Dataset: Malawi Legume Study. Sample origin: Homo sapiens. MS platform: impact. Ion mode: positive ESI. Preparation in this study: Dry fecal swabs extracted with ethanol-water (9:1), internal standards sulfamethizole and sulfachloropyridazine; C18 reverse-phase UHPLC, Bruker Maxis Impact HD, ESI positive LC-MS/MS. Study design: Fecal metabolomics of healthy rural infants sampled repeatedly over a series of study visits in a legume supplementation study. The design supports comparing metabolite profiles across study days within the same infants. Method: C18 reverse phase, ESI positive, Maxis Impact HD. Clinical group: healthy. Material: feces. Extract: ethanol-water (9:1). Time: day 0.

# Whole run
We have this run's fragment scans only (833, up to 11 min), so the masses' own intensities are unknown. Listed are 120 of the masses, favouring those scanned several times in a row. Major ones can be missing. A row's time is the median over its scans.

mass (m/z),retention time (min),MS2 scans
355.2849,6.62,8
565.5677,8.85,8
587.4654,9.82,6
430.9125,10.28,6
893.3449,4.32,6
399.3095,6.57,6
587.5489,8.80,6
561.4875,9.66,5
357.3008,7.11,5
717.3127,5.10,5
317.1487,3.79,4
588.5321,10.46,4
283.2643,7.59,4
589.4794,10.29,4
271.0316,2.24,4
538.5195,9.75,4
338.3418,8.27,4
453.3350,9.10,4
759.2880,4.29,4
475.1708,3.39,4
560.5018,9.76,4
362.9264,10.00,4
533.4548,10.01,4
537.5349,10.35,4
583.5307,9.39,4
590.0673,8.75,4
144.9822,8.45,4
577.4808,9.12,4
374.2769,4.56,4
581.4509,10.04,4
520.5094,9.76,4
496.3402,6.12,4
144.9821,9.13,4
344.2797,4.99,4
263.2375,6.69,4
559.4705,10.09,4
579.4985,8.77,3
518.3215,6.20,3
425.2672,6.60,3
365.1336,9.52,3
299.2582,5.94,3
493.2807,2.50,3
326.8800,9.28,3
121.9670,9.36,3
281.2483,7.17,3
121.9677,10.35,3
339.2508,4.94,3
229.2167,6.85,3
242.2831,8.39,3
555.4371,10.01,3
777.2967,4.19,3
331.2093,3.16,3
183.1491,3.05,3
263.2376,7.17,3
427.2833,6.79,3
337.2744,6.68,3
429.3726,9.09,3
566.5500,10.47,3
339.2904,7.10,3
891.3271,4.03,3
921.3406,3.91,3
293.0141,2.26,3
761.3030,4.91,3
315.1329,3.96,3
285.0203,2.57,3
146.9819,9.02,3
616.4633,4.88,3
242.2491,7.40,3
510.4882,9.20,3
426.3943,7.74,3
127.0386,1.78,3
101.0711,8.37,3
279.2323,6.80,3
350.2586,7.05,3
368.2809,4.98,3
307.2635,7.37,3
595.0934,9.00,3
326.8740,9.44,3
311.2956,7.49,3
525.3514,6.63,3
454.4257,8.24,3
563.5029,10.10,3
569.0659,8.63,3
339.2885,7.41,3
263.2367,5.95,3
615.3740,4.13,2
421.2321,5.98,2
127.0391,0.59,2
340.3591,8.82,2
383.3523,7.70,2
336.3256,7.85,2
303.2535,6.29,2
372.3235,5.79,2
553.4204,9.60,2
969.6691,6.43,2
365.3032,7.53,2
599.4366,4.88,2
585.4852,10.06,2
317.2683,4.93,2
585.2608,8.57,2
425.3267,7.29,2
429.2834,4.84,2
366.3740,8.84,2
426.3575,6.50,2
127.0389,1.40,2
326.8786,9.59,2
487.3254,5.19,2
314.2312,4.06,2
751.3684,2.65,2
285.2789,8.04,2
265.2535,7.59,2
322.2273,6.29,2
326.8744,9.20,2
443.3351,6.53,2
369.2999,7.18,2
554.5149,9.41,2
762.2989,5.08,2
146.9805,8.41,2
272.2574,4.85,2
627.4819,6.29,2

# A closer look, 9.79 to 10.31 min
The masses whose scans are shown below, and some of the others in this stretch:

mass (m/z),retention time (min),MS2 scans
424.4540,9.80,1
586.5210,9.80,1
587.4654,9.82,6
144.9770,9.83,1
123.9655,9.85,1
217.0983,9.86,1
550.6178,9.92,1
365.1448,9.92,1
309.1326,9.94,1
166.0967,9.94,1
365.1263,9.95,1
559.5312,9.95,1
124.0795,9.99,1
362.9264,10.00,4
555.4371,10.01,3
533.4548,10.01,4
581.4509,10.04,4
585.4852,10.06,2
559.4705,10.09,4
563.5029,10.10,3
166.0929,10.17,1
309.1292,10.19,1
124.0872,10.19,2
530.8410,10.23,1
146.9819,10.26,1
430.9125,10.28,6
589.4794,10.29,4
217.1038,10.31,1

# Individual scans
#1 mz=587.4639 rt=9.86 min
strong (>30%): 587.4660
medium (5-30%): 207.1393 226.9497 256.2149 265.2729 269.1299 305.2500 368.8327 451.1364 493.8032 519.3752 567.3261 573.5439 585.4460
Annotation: Tentative composition C37H63O5+. A better scan would help confirm this.

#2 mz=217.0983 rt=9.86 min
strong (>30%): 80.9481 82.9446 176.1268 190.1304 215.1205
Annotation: Likely inorganic or metal-containing ion. A better scan would help confirm this. (p = 0.59)

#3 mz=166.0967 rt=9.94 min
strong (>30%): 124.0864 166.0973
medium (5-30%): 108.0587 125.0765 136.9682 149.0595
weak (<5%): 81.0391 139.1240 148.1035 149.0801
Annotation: Precursor loses C2H2O to 124.0864. Tentative composition C8H12N3O+. A better scan would help confirm this. (p = 0.74)

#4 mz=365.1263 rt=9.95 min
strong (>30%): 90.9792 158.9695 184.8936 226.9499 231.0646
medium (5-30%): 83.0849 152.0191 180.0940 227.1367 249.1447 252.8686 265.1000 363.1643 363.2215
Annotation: Fragments with one fitting formula: 83.0849 C6H11+.

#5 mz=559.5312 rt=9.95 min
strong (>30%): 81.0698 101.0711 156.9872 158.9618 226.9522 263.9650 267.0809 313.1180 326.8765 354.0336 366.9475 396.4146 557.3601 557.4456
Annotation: Fragments with one fitting formula: 101.0711 C4H9N2O+, 81.0698 C6H9+.

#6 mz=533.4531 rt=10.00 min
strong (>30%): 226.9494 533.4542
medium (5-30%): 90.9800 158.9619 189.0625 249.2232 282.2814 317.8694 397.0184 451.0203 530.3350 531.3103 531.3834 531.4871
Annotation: Composition C32H62NaO4+; not identified further. Another ion of the same compound would help confirm this.

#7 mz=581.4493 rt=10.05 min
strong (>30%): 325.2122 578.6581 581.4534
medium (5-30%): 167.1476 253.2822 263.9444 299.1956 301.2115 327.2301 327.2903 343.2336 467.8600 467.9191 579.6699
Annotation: Tentative composition C36H62NaO4+. A better scan would help confirm this.

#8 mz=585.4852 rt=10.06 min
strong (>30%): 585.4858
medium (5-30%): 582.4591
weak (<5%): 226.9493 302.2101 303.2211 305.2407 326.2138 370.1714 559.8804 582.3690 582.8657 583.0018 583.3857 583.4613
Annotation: Tentative composition C36H66NaO4+. A better scan would help confirm this.

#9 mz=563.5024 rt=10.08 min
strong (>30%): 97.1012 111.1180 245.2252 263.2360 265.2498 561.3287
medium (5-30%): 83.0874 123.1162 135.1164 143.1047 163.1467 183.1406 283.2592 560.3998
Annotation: Composition C36H67O4+; not identified further. A better scan would help confirm this. (p = 0.94)

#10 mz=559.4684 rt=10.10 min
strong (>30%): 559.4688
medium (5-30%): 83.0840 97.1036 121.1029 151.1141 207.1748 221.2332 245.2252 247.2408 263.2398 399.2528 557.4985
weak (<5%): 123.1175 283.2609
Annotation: Tentative composition C36H63O4+. A better scan would help confirm this.

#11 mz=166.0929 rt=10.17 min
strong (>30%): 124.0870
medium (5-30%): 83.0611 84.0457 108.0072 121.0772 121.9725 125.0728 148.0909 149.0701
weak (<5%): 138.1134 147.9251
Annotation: No annotation.

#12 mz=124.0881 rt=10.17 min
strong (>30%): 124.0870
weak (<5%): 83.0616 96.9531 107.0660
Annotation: Tentative composition C6H10N3+. A better scan would help confirm this. (p = 0.56)

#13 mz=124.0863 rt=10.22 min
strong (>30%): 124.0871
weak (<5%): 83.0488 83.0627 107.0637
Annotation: Tentative composition C6H10N3+.

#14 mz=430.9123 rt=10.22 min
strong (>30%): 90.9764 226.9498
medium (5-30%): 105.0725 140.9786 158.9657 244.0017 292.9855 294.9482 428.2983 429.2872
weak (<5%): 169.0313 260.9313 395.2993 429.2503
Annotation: Likely salt cluster ion. (p = 0.80)

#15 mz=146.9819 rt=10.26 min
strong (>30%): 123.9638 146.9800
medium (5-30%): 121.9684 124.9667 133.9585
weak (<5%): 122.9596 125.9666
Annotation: Likely inorganic or metal-containing ion. (p = 0.80)

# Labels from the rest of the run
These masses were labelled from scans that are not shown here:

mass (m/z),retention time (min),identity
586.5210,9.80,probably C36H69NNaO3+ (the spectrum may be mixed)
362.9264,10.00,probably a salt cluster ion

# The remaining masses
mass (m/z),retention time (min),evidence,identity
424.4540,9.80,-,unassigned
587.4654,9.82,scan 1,tentatively C37H63O5+
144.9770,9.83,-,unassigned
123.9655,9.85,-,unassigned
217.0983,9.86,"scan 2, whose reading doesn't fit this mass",unassigned
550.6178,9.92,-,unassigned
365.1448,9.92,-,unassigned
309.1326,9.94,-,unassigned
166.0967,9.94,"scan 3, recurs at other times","tentatively C8H12N3O+ (perhaps background, or a peak's tail)"
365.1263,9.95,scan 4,unassigned
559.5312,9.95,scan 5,unassigned
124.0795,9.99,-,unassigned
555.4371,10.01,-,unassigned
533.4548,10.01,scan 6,probably C32H62NaO4+
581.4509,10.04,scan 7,tentatively C36H62NaO4+
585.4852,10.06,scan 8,tentatively C36H66NaO4+
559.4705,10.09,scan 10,tentatively C36H63O4+
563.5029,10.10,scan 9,probably C36H67O4+
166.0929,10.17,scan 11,unassigned
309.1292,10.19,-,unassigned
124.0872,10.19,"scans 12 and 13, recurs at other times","tentatively C6H10N3+ (perhaps background, or a peak's tail)"
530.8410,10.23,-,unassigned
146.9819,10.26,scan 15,probably an inorganic or metal-containing ion
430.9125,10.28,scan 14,probably a salt cluster ion
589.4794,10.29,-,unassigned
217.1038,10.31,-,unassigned